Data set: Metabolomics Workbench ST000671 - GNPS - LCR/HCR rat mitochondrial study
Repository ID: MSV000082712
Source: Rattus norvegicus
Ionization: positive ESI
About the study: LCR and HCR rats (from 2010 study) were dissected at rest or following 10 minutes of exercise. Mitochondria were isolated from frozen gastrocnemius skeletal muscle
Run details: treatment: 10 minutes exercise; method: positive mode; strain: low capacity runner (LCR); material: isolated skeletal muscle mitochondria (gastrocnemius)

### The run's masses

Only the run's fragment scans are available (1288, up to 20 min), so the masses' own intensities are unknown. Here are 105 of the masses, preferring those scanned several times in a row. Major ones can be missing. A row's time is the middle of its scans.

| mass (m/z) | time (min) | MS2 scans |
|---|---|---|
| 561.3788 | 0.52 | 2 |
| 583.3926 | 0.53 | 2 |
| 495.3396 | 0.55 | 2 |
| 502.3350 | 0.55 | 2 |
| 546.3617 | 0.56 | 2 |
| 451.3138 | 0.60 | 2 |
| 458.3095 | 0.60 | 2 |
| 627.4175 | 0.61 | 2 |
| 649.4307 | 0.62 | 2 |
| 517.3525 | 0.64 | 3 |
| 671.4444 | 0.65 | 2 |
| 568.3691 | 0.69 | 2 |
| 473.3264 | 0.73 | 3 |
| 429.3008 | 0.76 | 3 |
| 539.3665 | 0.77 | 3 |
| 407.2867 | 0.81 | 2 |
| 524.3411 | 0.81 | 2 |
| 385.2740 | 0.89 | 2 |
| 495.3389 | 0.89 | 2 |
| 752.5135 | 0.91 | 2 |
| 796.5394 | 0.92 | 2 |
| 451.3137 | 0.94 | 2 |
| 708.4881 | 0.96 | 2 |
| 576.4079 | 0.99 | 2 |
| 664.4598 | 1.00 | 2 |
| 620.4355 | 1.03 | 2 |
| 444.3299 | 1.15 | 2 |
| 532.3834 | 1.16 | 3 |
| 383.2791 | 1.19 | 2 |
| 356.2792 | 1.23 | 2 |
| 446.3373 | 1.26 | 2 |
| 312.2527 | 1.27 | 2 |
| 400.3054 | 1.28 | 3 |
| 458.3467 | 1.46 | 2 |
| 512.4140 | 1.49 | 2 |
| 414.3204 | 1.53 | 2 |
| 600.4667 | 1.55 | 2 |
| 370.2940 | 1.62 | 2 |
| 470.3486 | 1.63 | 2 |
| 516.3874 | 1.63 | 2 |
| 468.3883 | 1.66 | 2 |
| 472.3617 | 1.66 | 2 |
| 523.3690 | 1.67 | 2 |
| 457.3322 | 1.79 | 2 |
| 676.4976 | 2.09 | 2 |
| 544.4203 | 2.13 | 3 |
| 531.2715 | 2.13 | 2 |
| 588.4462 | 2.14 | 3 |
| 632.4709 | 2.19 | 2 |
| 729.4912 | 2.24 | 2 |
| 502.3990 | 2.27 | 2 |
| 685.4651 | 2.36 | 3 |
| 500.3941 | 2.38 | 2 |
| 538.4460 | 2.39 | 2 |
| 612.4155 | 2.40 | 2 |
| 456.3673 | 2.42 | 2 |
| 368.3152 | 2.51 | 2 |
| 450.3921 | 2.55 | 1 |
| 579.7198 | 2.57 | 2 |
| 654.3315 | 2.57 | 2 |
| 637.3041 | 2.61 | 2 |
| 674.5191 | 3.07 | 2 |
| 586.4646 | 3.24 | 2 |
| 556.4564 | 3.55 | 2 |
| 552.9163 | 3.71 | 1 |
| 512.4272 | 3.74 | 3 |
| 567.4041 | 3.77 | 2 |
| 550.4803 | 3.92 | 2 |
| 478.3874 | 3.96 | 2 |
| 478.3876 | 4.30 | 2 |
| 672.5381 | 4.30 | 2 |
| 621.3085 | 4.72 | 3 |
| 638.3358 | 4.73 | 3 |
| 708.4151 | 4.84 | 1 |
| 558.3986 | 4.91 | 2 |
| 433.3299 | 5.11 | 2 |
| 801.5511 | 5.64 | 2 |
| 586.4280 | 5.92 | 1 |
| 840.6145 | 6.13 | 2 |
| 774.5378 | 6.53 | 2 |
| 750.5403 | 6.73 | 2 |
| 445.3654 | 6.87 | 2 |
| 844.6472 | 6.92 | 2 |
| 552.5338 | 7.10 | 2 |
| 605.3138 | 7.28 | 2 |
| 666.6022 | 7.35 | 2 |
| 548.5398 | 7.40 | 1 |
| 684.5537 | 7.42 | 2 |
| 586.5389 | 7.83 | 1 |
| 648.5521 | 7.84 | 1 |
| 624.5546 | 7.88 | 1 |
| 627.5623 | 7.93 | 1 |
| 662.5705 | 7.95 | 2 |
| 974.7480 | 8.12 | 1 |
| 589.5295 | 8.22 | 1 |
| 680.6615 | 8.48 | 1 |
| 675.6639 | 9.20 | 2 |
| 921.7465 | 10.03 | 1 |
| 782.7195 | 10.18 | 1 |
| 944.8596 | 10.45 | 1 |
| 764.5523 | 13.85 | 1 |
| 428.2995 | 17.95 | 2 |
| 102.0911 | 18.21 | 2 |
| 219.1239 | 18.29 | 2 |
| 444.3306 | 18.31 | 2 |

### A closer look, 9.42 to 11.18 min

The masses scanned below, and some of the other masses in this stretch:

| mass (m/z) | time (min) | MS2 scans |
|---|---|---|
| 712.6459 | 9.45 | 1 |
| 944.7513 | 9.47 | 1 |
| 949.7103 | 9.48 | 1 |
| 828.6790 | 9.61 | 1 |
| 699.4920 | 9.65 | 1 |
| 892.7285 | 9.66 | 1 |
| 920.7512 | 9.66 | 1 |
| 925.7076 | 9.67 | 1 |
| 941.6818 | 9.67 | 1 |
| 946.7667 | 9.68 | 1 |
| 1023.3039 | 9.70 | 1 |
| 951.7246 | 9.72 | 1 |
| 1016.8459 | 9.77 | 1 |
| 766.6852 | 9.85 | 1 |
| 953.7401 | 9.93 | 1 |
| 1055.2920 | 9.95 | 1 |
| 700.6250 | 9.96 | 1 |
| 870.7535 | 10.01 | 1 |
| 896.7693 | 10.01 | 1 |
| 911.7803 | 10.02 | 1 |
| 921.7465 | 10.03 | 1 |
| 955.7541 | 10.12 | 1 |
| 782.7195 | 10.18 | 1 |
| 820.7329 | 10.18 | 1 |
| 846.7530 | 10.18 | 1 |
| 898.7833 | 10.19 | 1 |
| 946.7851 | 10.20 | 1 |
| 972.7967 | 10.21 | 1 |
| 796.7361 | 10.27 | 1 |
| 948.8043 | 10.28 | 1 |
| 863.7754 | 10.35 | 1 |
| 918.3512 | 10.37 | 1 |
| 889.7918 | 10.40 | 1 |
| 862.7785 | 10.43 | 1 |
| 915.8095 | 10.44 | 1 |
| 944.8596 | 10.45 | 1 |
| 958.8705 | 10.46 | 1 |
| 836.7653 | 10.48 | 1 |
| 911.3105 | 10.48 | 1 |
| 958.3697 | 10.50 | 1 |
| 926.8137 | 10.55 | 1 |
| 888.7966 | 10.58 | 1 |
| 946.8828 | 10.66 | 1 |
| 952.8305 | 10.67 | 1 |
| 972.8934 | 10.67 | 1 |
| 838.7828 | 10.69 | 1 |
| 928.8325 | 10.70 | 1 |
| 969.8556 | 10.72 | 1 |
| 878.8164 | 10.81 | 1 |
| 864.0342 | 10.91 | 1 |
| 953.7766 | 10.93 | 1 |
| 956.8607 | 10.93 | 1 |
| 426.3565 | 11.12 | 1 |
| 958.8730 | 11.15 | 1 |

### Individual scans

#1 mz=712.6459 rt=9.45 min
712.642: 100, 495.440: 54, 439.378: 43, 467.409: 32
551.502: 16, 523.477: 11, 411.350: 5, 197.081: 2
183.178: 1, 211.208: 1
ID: triacylglycerol; TG 40:0; C43H82O6; [M+NH4]+.
Assigned peaks: 197.081 = C10H13O4+ | 439.378 = C27H51O4+ | 467.409 = C29H55O4+ | 495.440 = C31H59O4+ | 551.502 = C35H67O4+ loss of C8H19NO2 | 712.642 = precursor

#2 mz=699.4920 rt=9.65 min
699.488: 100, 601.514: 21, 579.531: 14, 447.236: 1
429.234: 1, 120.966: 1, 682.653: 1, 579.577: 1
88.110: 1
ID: Likely formula C37H73O8P ([M+Na]+, ion C37H73NaO8P+). Likely class: Glycerophospholipids.
Assigned peaks: 579.531 = C35H72NaO4+ loss of C2HO4P | 601.514 = C37H70NaO4+ loss of H3PO4 | 699.488 = precursor

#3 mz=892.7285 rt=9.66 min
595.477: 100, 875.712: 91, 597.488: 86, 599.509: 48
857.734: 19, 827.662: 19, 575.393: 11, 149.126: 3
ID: Composition C57H98NO6+; not identified further. Likely class: Glycerolipids.
Assigned peaks: 595.477 = C35H65NO6+• | 597.488 = C39H65O4+ | 875.712 = C57H95O6+ loss of NH3

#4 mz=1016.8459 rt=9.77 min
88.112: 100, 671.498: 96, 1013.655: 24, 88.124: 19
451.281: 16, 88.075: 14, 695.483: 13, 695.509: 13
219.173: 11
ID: Low-mass fragments fit 88.112 C5H14N+, 88.075 C4H10NO+. No formula scored well. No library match.

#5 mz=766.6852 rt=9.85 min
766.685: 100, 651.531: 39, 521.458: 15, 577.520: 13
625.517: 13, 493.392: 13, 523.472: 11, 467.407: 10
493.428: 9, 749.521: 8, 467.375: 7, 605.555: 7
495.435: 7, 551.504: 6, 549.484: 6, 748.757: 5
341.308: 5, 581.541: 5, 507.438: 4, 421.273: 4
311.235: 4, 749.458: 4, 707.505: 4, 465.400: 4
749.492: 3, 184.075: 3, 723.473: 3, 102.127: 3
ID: Lipid: TG 44:1 (C47H88O6, [M+NH4]+).
Assigned peaks: 311.235 = C22H31O+ | 341.308 = C24H39N+• | 467.375 = C28H51O5+ | 467.407 = C29H55O4+ | 493.428 = C31H57O4+ | 507.438 = C32H59O4+ | 521.458 = C33H61O4+ | 523.472 = C33H63O4+ | 551.504 = C35H67O4+ | 577.520 = C37H69O4+ loss of C10H23NO2 | 766.685 = precursor

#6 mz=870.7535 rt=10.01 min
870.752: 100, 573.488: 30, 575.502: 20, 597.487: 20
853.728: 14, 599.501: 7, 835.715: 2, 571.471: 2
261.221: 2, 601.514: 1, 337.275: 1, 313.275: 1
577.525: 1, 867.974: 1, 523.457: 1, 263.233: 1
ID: Level 3: TG 52:5 | C55H96O6 | [M+NH4]+.
Assigned peaks: 261.221 = C18H29O+ | 571.471 = C37H63O4+ | 573.488 = C37H65O4+ | 575.502 = C37H67O4+ | 597.487 = C39H65O4+ | 599.501 = C39H67O4+ | 835.715 = C55H95O5+ loss of H2O + NH3 | 853.728 = C55H97O6+ loss of NH3 | 870.752 = precursor

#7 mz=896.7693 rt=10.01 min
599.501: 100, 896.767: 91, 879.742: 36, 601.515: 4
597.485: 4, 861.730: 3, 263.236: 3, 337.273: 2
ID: triacylglycerol; TG 54:6; C57H98O6; [M+NH4]+.
Assigned peaks: 599.501 = C39H67O4+ | 879.742 = C57H99O6+ loss of NH3 | 896.767 = precursor

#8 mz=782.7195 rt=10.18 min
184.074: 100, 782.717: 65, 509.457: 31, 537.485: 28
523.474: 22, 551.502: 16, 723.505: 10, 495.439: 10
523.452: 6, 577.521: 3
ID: triacylglycerol; TG 45:0; C48H92O6; [M+NH4]+.
Assigned peaks: 495.439 = C31H59O4+ | 509.457 = C32H61O4+ | 523.474 = C33H63O4+ | 537.485 = C34H65O4+ | 551.502 = C35H67O4+ | 782.717 = precursor

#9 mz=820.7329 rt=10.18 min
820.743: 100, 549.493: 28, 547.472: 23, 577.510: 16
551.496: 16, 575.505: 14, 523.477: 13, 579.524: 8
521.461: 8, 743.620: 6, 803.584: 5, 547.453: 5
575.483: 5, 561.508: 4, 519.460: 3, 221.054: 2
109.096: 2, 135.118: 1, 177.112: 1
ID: Tentative composition C51H98NO6+. A better scan would help confirm this.

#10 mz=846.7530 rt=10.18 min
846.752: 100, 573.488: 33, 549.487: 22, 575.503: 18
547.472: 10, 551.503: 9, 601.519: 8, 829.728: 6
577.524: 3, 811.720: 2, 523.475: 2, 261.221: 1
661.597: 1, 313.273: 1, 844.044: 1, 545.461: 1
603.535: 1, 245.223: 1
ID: Level 3: TG 50:3 | C53H96O6 | [M+NH4]+.
Assigned peaks: 523.475 = C33H63O4+ | 547.472 = C35H63O4+ | 549.487 = C35H65O4+ | 551.503 = C35H67O4+ | 573.488 = C37H65O4+ | 575.503 = C37H67O4+ | 601.519 = C39H69O4+ | 811.720 = C53H95O5+ loss of H2O + NH3 | 829.728 = C53H97O6+ loss of NH3 | 846.752 = precursor

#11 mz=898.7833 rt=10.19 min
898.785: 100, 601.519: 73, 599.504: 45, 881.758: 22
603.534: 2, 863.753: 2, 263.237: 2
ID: [M+NH4]+ of TG 54:5, C57H100O6 (rule-based lipid annotation). Sum composition; the individual chains are not resolved.
Assigned peaks: 599.504 = C39H67O4+ | 601.519 = C39H69O4+ | 881.758 = C57H101O6+ loss of NH3 | 898.785 = precursor

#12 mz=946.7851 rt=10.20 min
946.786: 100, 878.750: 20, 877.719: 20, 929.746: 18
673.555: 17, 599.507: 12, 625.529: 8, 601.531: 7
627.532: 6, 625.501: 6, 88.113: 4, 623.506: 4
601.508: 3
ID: Composition C61H104NO6+; not identified further. Likely class: Glycerolipids.
Assigned peaks: 601.508 = C38H67NO4+• | 601.531 = C43H69O+ | 623.506 = C41H67O4+ | 627.532 = C41H71O4+ | 673.555 = C46H73O3+ | 877.719 = C56H95NO6+• | 946.786 = precursor

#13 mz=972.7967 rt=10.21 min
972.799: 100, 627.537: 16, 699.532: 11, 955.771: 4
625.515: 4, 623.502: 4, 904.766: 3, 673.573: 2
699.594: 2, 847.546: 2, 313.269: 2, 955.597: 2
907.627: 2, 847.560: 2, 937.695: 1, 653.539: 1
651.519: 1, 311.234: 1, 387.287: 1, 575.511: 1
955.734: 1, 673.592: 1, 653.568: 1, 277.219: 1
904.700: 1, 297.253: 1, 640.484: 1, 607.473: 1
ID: Lipid: TG 60:10 (C63H102O6, [M+NH4]+). Only the total of carbons and double bonds is known.
Assigned peaks: 623.502 = C41H67O4+ | 627.537 = C41H71O4+ | 673.573 = C43H77O5+ | 673.592 = C47H77O2+ | 699.532 = C47H71O4+ | 699.594 = C45H79O5+ | 955.771 = C63H103O6+ loss of NH3 | 972.799 = precursor

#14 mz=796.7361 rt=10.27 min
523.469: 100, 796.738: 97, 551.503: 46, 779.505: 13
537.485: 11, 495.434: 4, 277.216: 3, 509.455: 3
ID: Lipid: TG 46:0 (C49H94O6, [M+NH4]+). Sum composition; the individual chains are not resolved.
Assigned peaks: 523.469 = C33H63O4+ | 537.485 = C34H65O4+ | 551.503 = C35H67O4+ | 796.738 = precursor

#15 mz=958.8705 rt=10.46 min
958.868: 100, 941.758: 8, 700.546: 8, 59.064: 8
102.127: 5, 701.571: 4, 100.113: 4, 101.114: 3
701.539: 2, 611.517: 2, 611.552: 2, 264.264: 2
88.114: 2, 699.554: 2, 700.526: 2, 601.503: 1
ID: Tentative composition C61H114NO6+. What was isolated is the M+2 isotope of that ion.

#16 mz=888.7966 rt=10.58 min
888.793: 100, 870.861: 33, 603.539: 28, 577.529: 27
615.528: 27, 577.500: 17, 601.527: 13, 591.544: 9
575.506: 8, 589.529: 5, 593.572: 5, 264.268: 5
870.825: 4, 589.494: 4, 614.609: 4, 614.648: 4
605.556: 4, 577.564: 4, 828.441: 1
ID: Level 4: C56H106NO6+.
Assigned peaks: 264.268 = C18H34N+ | 575.506 = C37H67O4+ | 603.539 = C39H71O4+ | 614.609 = C38H80NO4+ | 888.793 = precursor

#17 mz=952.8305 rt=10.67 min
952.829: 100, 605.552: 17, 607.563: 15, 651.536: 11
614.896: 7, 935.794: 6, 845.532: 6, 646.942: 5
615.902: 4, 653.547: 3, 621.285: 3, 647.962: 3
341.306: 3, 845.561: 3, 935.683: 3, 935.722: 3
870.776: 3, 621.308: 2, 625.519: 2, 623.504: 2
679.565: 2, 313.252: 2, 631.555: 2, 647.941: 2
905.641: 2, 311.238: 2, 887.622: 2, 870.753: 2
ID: Composition C61H110NO6+; not identified further. Likely class: Glycerolipids.
Assigned peaks: 311.238 = C22H31O+ | 313.252 = C22H33O+ | 341.306 = C21H41O3+ | 605.552 = C39H73O4+ | 607.563 = C39H75O4+ | 623.504 = C41H67O4+ | 625.519 = C41H69O4+ | 631.555 = C40H73NO4+• | 651.536 = C43H71O4+ | 653.547 = C43H73O4+ | 679.565 = C45H75O4+ | 870.753 = C55H100NO6+ loss of C6H10 | 870.776 = C59H100NO3+ | 952.829 = precursor

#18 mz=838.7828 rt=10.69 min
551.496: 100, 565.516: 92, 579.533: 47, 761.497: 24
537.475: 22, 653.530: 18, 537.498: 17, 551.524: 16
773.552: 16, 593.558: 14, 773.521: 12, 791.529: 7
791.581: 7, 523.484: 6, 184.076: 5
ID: Composition C52H104NO6+; not identified further. A better scan would help confirm this.

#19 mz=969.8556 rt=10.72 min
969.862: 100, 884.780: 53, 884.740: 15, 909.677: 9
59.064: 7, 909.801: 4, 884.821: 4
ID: Composition C61H113N2O6+; not identified further. This ion alone may not settle the call.
Assigned peaks: 884.780 = C57H104O6+• | 909.801 = C58H105N2O5+ loss of C3H8O | 969.862 = precursor

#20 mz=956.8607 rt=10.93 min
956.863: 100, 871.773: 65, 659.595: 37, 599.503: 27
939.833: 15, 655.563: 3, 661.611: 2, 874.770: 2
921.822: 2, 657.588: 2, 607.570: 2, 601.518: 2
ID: Level 3: TG 58:4 | C61H110O6 | [M+NH4]+.
Assigned peaks: 599.503 = C39H67O4+ | 655.563 = C43H75O4+ | 659.595 = C43H79O4+ | 871.773 = C56H103O6+ loss of C5H11N | 939.833 = C61H111O6+ loss of NH3 | 956.863 = precursor

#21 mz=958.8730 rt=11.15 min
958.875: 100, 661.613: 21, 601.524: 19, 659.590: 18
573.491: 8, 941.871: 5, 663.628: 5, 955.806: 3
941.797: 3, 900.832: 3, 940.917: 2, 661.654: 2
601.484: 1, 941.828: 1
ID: Composition C61H116NO6+; not identified further. Likely class: Glycerolipids.
Assigned peaks: 573.491 = C37H65O4+ | 661.613 = C43H81O4+ | 661.654 = C44H85O3+ | 663.628 = C43H83O4+ | 941.871 = C61H115NO5+• | 958.875 = precursor

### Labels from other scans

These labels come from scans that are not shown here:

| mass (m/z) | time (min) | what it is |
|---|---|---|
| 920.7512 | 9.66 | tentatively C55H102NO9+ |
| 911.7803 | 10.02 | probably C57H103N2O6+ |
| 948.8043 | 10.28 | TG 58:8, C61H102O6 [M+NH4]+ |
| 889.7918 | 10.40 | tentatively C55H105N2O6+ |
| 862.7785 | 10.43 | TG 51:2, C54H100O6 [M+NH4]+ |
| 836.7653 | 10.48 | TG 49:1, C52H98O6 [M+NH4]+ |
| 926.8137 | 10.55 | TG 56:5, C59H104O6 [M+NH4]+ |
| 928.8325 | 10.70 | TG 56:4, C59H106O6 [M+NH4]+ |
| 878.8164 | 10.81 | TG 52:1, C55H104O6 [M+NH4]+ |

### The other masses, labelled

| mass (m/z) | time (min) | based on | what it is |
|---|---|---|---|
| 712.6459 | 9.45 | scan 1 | TG 40:0, C43H82O6 [M+NH4]+ |
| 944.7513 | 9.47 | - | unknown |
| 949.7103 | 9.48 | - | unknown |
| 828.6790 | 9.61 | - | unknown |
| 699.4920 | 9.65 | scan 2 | probably C37H73O8P [M+Na]+ |
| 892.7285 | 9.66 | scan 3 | C57H98NO6+ |
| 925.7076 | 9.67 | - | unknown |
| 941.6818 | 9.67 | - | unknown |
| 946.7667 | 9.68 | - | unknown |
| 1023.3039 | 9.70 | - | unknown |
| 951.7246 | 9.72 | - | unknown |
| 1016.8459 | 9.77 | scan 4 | unknown |
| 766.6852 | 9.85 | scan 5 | TG 44:1, C47H88O6 [M+NH4]+ |
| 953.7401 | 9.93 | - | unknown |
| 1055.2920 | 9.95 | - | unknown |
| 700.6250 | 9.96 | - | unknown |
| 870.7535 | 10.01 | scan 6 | TG 52:5, C55H96O6 [M+NH4]+ |
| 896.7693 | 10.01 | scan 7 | TG 54:6, C57H98O6 [M+NH4]+ |
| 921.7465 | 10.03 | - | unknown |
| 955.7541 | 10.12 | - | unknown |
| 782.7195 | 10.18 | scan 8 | TG 45:0, C48H92O6 [M+NH4]+ |
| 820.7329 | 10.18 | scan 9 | tentatively C51H98NO6+ |
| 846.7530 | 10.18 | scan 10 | TG 50:3, C53H96O6 [M+NH4]+ |
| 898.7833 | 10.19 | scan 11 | TG 54:5, C57H100O6 [M+NH4]+ |
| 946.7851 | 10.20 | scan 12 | C61H104NO6+ |
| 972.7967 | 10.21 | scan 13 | TG 60:10, C63H102O6 [M+NH4]+ |
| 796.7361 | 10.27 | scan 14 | TG 46:0, C49H94O6 [M+NH4]+ |
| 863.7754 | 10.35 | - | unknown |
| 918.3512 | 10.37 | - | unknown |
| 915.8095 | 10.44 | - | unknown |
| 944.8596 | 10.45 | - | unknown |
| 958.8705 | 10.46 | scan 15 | perhaps an isotope peak of C61H114NO6+ |
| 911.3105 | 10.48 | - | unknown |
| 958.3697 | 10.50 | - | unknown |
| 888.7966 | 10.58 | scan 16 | C56H106NO6+ |
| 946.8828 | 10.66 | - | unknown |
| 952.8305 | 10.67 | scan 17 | C61H110NO6+ |
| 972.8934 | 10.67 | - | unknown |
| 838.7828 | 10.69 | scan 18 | probably C52H104NO6+ |
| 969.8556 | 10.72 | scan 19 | probably C61H113N2O6+ |
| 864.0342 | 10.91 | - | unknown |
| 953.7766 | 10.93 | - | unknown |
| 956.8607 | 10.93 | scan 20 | TG 58:4, C61H110O6 [M+NH4]+ |
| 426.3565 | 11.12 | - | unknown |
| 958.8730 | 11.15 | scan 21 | C61H116NO6+ |